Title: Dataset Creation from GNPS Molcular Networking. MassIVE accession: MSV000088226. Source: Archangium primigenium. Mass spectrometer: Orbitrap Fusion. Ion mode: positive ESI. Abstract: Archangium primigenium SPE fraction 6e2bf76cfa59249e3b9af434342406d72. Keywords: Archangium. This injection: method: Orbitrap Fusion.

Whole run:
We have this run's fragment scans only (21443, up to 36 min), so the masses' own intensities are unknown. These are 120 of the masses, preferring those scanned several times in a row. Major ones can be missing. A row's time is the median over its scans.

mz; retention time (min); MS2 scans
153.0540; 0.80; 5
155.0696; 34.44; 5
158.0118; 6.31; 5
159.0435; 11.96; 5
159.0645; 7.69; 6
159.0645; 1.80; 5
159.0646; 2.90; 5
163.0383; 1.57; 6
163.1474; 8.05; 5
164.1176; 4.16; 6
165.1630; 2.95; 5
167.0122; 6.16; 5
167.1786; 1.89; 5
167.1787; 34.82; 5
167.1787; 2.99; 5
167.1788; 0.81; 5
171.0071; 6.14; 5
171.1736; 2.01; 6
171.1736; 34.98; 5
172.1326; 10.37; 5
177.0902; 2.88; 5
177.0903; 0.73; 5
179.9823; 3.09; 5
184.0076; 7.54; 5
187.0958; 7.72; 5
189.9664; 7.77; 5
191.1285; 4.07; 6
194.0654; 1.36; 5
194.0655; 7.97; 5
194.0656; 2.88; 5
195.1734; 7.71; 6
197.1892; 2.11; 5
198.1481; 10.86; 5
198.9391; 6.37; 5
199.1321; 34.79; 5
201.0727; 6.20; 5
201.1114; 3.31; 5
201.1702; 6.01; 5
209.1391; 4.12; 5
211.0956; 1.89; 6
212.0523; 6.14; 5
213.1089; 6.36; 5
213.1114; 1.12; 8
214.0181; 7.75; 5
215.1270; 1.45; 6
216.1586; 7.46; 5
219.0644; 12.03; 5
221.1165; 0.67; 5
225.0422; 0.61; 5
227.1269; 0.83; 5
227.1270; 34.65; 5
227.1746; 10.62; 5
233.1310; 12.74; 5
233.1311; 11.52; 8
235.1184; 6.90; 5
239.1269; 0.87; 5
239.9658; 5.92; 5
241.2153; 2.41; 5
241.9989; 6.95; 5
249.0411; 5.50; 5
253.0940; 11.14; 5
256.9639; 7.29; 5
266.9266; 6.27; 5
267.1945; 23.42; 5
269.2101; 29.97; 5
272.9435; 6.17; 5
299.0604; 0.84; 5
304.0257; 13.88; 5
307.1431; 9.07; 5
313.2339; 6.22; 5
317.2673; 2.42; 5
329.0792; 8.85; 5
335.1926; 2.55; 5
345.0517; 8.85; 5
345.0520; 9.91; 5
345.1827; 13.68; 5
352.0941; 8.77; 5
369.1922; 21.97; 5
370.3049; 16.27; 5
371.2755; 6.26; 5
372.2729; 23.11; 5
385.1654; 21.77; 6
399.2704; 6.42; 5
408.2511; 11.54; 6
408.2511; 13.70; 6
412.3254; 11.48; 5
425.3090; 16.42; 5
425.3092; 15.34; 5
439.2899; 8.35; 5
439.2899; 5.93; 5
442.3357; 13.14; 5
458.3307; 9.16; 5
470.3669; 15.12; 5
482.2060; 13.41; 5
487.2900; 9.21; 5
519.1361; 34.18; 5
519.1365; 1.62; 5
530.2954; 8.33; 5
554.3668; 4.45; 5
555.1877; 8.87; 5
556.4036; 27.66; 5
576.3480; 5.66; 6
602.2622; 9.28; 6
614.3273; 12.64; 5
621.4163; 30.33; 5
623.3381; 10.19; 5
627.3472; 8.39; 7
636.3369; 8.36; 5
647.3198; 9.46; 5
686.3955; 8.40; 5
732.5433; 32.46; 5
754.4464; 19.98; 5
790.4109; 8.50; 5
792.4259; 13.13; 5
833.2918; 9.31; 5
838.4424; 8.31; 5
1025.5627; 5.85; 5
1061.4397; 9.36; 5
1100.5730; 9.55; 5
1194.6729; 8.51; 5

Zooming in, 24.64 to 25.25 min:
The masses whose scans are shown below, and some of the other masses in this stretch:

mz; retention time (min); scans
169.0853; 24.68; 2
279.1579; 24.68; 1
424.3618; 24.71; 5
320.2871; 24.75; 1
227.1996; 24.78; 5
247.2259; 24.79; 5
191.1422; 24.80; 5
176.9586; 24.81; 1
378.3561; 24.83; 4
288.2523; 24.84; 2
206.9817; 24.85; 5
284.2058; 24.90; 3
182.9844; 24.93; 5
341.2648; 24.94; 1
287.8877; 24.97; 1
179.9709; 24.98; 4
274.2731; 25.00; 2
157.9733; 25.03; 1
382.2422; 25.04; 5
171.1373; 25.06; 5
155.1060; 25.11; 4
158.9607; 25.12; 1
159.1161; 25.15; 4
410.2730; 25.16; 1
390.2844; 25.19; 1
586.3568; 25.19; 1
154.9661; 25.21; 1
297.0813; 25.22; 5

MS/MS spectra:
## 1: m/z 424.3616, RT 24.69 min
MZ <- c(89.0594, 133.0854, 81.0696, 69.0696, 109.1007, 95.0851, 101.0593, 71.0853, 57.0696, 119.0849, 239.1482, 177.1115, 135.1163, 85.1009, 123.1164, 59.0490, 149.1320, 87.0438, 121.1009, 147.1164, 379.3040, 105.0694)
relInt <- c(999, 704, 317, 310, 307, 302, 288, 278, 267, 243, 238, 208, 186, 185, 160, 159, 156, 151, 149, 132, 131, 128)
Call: Likely Laureth-5, CCCCCCCCCCCCOCCOCCOCCOCCOCCO or a close isomer (C22H46O6, [M+NH4]+).
Chance of each structure for C22H46O6 [M+NH4]+:
- Laureth-5, CCCCCCCCCCCCOCCOCCOCCOCCOCCO: 26%
- CCCCCCC(C)CCCCOCCOCCOCCOCCOCCO: 3%
- CCCCCCCCC(C)CCOCCOCCOCCOCCOCCO: 3%
- something else: 68%
Annotated peaks:
- 57.0696 C4H9+
- 59.0490 C3H7O+
- 69.0696 C5H9+
- 71.0853 C5H11+
- 81.0696 C6H9+
- 85.1009 C6H13+
- 87.0438 C4H7O2+
- 95.0851 C7H11+
- 101.0593 C5H9O2+
- 105.0694 C8H9+
- 109.1007 C8H13+
- 119.0849 C9H11+
- 121.1009 C9H13+
- 123.1164 C9H15+
- 135.1163 C10H15+
- 147.1164 C11H15+
- 149.1320 C11H17+
- 239.1482 C10H23O6+
- 379.3040 C20H43O6+ (C2H7N lost)

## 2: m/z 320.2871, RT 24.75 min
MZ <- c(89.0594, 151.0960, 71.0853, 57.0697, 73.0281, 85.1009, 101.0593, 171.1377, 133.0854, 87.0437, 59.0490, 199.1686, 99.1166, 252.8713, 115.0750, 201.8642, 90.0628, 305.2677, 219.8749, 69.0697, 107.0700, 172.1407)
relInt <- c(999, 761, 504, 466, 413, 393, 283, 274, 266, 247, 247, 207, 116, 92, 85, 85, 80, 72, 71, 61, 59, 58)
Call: Fragments with one fitting formula: 115.0750 C6H11O2+, 107.0700 C4H11O3+, 101.0593 C5H9O2+, 99.1166 C7H15+, 89.0594 C4H9O2+, 87.0437 C4H7O2+, 85.1009 C6H13+, 73.0281 C3H5O2+, 71.0853 C5H11+, 69.0697 C5H9+, 59.0490 C3H7O+, 57.0697 C4H9+. Often a marker: 89.0594 (polyethylene glycol unit); isomers are possible.

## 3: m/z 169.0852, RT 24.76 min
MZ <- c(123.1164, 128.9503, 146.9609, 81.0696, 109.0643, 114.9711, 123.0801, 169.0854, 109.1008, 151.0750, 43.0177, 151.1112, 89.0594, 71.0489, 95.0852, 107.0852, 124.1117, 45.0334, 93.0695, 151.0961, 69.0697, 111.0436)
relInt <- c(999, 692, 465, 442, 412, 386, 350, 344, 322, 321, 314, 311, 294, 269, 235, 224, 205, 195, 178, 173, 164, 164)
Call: C9H13O3+; most likely C9H12O3 as [M+H]+. No structure assigned.
Annotated peaks:
- 43.0177 C2H3O+
- 45.0334 C2H5O+
- 69.0697 C5H9+
- 71.0489 C4H7O+ (C5H6O2 lost)
- 81.0696 C6H9+ (C3H4O3 lost)
- 89.0594 C4H9O2+ (C5H4O lost)
- 93.0695 C7H9+ (C2H4O3 lost)
- 95.0852 C7H11+ (C2H2O3 lost)
- 107.0852 C8H11+ (CH2O3 lost)
- 109.0643 C7H9O+ (C2H4O2 lost)
- 111.0436 C6H7O2+ (C3H6O lost)
- 123.0801 C8H11O+ (CH2O2 lost)
- 151.0750 C9H11O2+ (H2O lost)
- 169.0854 precursor

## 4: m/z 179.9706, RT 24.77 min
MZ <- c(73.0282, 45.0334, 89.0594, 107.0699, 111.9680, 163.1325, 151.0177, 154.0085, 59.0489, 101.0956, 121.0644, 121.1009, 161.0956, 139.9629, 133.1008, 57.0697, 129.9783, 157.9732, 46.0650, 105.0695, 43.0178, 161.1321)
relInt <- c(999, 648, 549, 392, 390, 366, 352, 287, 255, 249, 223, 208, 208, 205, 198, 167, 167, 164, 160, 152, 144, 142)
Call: Fragments with one fitting formula: 43.0178 C2H3O+.

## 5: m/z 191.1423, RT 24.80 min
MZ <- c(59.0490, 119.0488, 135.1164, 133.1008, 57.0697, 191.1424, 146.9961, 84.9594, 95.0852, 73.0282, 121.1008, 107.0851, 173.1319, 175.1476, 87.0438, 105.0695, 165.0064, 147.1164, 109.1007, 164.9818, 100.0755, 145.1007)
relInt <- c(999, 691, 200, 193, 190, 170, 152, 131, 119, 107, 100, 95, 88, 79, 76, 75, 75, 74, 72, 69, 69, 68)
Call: Ion formula C13H19O+; adduct and structure open.
Annotated peaks:
- 57.0697 C4H9+
- 59.0490 C3H7O+
- 95.0852 C7H11+ (C6H8O lost)
- 105.0695 C8H9+ (C5H10O lost)
- 107.0851 C8H11+ (C5H8O lost)
- 109.1007 C8H13+ (C5H6O lost)
- 119.0488 C8H7O+ (C5H12 lost)
- 121.1008 C9H13+ (C4H6O lost)
- 133.1008 C10H13+ (C3H6O lost)
- 135.1164 C10H15+ (C3H4O lost)
- 145.1007 C11H13+ (C2H6O lost)
- 147.1164 C11H15+ (C2H4O lost)
- 173.1319 C13H17+ (H2O lost)
- 191.1424 precursor

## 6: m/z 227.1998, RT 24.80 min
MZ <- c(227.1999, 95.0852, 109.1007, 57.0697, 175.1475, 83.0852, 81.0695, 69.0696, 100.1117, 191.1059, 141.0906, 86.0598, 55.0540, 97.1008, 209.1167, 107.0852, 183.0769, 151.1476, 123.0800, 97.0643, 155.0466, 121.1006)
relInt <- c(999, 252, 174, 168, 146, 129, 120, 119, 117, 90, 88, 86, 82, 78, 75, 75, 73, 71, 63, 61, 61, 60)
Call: C14H27O2+; most likely C14H26O2 as [M+H]+. No structure assigned.
Annotated peaks:
- 55.0540 C4H7+
- 57.0697 C4H9+
- 69.0696 C5H9+
- 81.0695 C6H9+
- 83.0852 C6H11+
- 95.0852 C7H11+
- 97.0643 C6H9O+
- 97.1008 C7H13+
- 107.0852 C8H11+
- 109.1007 C8H13+
- 121.1006 C9H13+
- 123.0800 C8H11O+
- 141.0906 C8H13O2+ (C6H14 lost)
- 151.1476 C11H19+ (C3H8O2 lost)
- 175.1475 C13H19+
- 227.1999 precursor

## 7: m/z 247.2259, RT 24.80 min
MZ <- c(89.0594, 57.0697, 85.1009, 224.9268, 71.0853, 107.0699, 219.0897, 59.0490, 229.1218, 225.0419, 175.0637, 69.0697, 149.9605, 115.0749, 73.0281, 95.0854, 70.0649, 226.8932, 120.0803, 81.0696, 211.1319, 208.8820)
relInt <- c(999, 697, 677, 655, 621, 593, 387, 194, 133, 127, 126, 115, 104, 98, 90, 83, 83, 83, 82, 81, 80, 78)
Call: C14H31O3+; most likely C14H30O3 as [M+H]+. No structure assigned.
Chance of each structure for C14H30O3 [M+H]+:
- 2-(2-decoxyethoxy)ethanol, CCCCCCCCCCOCCOCCO: 13%
- something else: 87%
Annotated peaks:
- 57.0697 C4H9+
- 59.0490 C3H7O+
- 69.0697 C5H9+
- 71.0853 C5H11+
- 73.0281 C3H5O2+
- 81.0696 C6H9+
- 85.1009 C6H13+
- 95.0854 C7H11+
- 107.0699 C4H11O3+
- 115.0749 C6H11O2+

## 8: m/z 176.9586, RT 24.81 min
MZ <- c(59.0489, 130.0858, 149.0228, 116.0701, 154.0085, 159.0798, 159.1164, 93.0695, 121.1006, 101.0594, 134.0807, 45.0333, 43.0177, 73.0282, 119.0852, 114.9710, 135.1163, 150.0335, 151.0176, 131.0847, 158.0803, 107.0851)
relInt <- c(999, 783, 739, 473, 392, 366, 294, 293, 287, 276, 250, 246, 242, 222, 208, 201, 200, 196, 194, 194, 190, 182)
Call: No confident match or formula.

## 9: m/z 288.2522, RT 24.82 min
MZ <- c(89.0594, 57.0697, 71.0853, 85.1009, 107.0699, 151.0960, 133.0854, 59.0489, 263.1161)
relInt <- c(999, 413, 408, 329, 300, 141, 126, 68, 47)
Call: Ion formula C16H34NO3+; adduct and structure open.
Annotated peaks:
- 57.0697 C4H9+
- 59.0489 C3H7O+
- 71.0853 C5H11+
- 85.1009 C6H13+
- 107.0699 C4H11O3+

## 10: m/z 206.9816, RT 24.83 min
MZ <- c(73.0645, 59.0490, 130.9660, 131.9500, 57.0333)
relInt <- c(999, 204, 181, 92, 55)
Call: No confident match or formula.

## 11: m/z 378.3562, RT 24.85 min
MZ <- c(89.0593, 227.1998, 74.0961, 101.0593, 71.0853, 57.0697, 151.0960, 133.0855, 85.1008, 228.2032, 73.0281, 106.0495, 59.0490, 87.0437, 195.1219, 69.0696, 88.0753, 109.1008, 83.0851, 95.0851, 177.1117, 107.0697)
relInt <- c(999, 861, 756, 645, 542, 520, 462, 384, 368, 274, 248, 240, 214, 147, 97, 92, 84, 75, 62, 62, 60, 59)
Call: Tentative composition C21H48NO4+.
Annotated peaks:
- 57.0697 C4H9+
- 59.0490 C3H7O+
- 69.0696 C5H9+
- 71.0853 C5H11+
- 73.0281 C3H5O2+
- 83.0851 C6H11+
- 85.1008 C6H13+
- 87.0437 C4H7O2+
- 95.0851 C7H11+
- 101.0593 C5H9O2+
- 107.0697 C4H11O3+
- 109.1008 C8H13+
- 151.0960 C6H15O4+

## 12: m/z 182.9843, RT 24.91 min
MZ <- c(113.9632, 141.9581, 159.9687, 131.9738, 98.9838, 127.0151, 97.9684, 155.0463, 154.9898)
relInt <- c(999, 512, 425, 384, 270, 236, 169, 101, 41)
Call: Reads as iron adduct ion (FeC5H7N2O2+).

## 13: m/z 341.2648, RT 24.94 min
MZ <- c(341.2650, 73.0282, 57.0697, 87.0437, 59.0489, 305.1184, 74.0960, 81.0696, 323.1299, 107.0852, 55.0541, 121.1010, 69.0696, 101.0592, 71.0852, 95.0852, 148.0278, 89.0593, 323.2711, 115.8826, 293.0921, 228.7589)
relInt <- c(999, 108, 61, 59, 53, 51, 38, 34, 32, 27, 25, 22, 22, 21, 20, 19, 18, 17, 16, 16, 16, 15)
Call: Tentative composition C18H38NaO4+.
Annotated peaks:
- 55.0541 C4H7+
- 57.0697 C4H9+
- 59.0489 C3H7O+
- 69.0696 C5H9+
- 71.0852 C5H11+
- 73.0282 C3H5O2+
- 81.0696 C6H9+
- 87.0437 C4H7O2+
- 95.0852 C7H11+
- 101.0592 C5H9O2+
- 107.0852 C8H11+
- 121.1010 C9H13+
- 341.2650 precursor

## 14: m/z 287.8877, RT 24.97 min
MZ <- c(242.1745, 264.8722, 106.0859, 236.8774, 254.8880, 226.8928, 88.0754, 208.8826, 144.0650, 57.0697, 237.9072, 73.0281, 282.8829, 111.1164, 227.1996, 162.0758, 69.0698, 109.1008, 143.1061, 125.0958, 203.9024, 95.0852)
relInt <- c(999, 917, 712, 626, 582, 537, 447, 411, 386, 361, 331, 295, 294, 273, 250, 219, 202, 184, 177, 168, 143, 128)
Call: Fragments with one fitting formula: 73.0281 C3H5O2+, 69.0698 C5H9+, 57.0697 C4H9+.

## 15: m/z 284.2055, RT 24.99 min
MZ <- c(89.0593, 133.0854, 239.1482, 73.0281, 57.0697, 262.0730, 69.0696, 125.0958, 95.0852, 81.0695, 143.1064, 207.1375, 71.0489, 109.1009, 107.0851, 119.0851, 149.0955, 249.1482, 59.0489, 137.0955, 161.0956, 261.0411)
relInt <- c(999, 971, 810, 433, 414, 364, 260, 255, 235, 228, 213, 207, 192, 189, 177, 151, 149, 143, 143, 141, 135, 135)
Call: Tentative composition C12H30NO6+. The call may need more than this one scan.
Chance of each structure for C12H26O6 [M+NH4]+:
- 3,6,9,12,15-Pentaoxaheptadecan-1-ol, CCOCCOCCOCCOCCOCCO: 34%
- something else: 66%
Annotated peaks:
- 57.0697 C4H9+
- 59.0489 C3H7O+
- 69.0696 C5H9+
- 71.0489 C4H7O+
- 73.0281 C3H5O2+
- 81.0695 C6H9+
- 89.0593 C4H9O2+
- 95.0852 C7H11+
- 107.0851 C8H11+
- 109.1009 C8H13+
- 119.0851 C9H11+
- 125.0958 C8H13O+
- 133.0854 C6H13O3+
- 137.0955 C9H13O+
- 143.1064 C8H15O2+
- 149.0955 C10H13O+
- 239.1482 C10H23O6+ (C2H7N lost)

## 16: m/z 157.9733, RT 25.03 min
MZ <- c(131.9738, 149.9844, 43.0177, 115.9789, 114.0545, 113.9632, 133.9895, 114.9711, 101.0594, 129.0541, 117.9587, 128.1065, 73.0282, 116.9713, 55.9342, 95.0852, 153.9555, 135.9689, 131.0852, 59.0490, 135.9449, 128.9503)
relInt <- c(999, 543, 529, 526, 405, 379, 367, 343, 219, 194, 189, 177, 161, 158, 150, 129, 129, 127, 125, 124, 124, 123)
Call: Unassigned.

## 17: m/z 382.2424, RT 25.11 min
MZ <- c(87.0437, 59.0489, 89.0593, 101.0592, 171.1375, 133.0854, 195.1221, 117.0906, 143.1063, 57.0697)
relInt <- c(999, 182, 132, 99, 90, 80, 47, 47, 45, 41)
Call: Ranked ion formulas (unconfirmed): C17H36NO8+, score 0.52. Top candidate: [M+NH4]+ of C17H32O8. If C17H36NO8+: assigned product ions: 195.1221 C8H19O5+, 171.1375 C10H19O2+, 143.1063 C8H15O2+, 133.0854 C6H13O3+, 117.0906 C6H13O2+, 101.0592 C5H9O2+, 89.0593 C4H9O2+, 87.0437 C4H7O2+, 59.0489 C3H7O+, 57.0697 C4H9+.

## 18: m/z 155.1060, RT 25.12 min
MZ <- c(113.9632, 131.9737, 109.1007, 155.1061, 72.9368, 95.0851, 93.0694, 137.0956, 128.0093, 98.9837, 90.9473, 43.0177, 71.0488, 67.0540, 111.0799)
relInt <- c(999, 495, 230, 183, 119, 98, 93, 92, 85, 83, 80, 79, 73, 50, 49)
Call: C9H15O2+; most likely C9H14O2 as [M+H]+. No structure assigned. Much of the strong signal is not assigned to this ion.

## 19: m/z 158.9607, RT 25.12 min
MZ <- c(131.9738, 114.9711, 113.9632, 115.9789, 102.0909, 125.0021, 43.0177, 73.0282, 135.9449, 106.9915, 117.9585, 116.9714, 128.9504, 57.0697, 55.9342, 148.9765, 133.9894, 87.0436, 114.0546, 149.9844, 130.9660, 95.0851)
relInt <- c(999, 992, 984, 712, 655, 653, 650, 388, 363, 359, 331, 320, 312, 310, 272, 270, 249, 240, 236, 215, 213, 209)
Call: Reads as iron adduct ion (FeC3H5NO3+).

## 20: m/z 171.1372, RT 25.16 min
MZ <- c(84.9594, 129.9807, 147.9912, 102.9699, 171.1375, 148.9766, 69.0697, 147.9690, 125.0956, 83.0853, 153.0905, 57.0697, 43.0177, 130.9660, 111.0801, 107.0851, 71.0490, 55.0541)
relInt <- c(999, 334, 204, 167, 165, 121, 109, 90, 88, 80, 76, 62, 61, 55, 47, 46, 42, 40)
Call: C10H19O2+; most likely C10H18O2 as [M+H]+. No structure assigned. Much of the strong signal is not assigned to this ion.

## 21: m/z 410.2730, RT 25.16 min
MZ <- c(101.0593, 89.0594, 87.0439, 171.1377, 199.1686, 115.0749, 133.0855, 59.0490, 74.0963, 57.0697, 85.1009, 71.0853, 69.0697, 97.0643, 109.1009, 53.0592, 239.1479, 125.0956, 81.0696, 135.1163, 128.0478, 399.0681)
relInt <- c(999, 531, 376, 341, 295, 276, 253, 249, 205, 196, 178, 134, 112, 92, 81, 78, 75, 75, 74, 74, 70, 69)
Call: Ranked ion formulas (unconfirmed): C19H40NO8+, score 0.86. If C19H40NO8+: peaks explained: 239.1479 C10H23O6+, 199.1686 C12H23O2+, 171.1377 C10H19O2+, 135.1163 C10H15+, 133.0855 C6H13O3+, 125.0956 C8H13O+, 115.0749 C6H11O2+, 109.1009 C8H13+, 101.0593 C5H9O2+, 97.0643 C6H9O+, 89.0594 C4H9O2+, 87.0439 C4H7O2+, 85.1009 C6H13+, 81.0696 C6H9+, 71.0853 C5H11+, 69.0697 C5H9+, 59.0490 C3H7O+, 57.0697 C4H9+.

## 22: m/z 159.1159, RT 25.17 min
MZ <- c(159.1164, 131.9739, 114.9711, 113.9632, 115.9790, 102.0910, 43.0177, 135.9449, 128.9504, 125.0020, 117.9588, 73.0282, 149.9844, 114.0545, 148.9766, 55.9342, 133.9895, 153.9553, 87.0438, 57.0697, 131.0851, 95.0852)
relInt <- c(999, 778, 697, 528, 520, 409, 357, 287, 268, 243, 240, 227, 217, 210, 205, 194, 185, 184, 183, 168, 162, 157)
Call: Tentative composition C12H15+. This ion alone may not settle the call. Much of the strong signal is not assigned to this ion.

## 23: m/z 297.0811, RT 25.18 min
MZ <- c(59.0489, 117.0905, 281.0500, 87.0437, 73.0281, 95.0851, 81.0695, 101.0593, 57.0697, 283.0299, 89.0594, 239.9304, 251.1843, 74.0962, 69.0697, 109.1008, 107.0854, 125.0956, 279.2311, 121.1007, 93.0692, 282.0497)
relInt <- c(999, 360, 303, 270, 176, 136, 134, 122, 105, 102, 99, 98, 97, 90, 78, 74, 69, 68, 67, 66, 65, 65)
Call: Fragments with one fitting formula: 101.0593 C5H9O2+, 95.0851 C7H11+, 93.0692 C7H9+, 89.0594 C4H9O2+, 87.0437 C4H7O2+, 81.0695 C6H9+, 74.0962 C4H12N+, 73.0281 C3H5O2+, 69.0697 C5H9+, 59.0489 C3H7O+, 57.0697 C4H9+.

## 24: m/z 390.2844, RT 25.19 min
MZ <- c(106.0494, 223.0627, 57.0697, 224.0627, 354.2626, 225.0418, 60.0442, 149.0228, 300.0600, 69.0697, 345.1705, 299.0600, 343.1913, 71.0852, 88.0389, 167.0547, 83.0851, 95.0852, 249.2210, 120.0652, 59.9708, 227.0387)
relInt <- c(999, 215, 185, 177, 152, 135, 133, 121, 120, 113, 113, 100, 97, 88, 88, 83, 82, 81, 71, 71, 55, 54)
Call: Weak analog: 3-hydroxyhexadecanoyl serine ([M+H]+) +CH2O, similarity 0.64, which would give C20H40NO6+. Ranked ion formulas (unconfirmed): C20H40NO6+, score 0.18. Precursor loses 2 H2O to 354.2626. Fragments with one fitting formula: 120.0652 C4H10NO3+, 106.0494 C3H8NO3+, 95.0852 C7H11+, 88.0389 C3H6NO2+, 83.0851 C6H11+, 71.0852 C5H11+, 69.0697 C5H9+, 60.0442 C2H6NO+, 57.0697 C4H9+.

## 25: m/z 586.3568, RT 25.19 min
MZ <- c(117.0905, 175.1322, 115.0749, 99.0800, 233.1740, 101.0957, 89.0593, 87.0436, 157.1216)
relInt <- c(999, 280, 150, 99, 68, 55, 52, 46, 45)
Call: Tentative composition C30H52NO10+.
Annotated peaks:
- 87.0436 C4H7O2+
- 89.0593 C4H9O2+
- 99.0800 C6H11O+
- 101.0957 C6H13O+
- 115.0749 C6H11O2+
- 117.0905 C6H13O2+
- 157.1216 C9H17O2+
- 175.1322 C9H19O3+
- 233.1740 C12H25O4+

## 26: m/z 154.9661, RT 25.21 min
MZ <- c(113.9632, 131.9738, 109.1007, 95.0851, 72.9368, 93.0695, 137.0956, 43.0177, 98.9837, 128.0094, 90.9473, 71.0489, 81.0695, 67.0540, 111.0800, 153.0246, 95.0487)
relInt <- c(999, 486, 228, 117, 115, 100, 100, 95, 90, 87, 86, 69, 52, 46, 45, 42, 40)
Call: Reads as iron adduct ion (FeC4H5NO2+).

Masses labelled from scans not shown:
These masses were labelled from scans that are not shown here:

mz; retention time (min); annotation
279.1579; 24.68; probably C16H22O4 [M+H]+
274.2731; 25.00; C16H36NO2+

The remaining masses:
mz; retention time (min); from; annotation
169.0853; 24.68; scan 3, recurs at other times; probably C9H12O3 [M+H]+ (perhaps background, or a peak's tail)
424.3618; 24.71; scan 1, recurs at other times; likely Laureth-5 or an isomer, C22H46O6 [M+NH4]+, usually a lab contaminant (perhaps background, or a peak's tail)
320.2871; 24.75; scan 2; no label
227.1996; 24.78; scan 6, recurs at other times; probably C14H26O2 [M+H]+ (perhaps background, or a peak's tail)
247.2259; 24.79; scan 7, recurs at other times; probably C14H30O3 [M+H]+ (perhaps background, or a peak's tail)
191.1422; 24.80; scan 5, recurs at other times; C13H19O+ (perhaps background, or a peak's tail)
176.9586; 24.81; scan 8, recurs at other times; no label (perhaps background, or a peak's tail)
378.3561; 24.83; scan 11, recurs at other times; tentatively C21H48NO4+ (perhaps background, or a peak's tail)
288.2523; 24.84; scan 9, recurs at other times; C16H34NO3+ (perhaps background, or a peak's tail)
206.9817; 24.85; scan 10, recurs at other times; no label (perhaps background, or a peak's tail)
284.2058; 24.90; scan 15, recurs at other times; tentatively C12H30NO6+ (perhaps background, or a peak's tail)
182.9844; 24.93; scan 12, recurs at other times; probably an iron adduct ion (perhaps background, or a peak's tail)
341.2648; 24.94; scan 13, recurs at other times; tentatively C18H38NaO4+ (perhaps background, or a peak's tail)
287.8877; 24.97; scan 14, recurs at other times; no label (perhaps background, or a peak's tail)
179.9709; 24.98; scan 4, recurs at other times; no label (perhaps background, or a peak's tail)
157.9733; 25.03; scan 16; no label
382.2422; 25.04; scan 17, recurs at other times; no label (perhaps background, or a peak's tail)
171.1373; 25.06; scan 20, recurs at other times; probably C10H18O2 [M+H]+ (the spectrum may be mixed) (perhaps background, or a peak's tail)
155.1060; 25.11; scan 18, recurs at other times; probably C9H14O2 [M+H]+ (the spectrum may be mixed) (perhaps background, or a peak's tail)
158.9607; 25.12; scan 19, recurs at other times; probably an iron adduct ion (perhaps background, or a peak's tail)
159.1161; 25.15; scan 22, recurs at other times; tentatively C12H15+ (the spectrum may be mixed) (perhaps background, or a peak's tail)
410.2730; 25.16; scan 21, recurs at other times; no label (perhaps background, or a peak's tail)
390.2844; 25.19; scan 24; no label
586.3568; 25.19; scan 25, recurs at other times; tentatively C30H52NO10+ (perhaps background, or a peak's tail)
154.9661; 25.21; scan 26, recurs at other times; probably an iron adduct ion (perhaps background, or a peak's tail)
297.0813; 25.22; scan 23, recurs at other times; no label (perhaps background, or a peak's tail)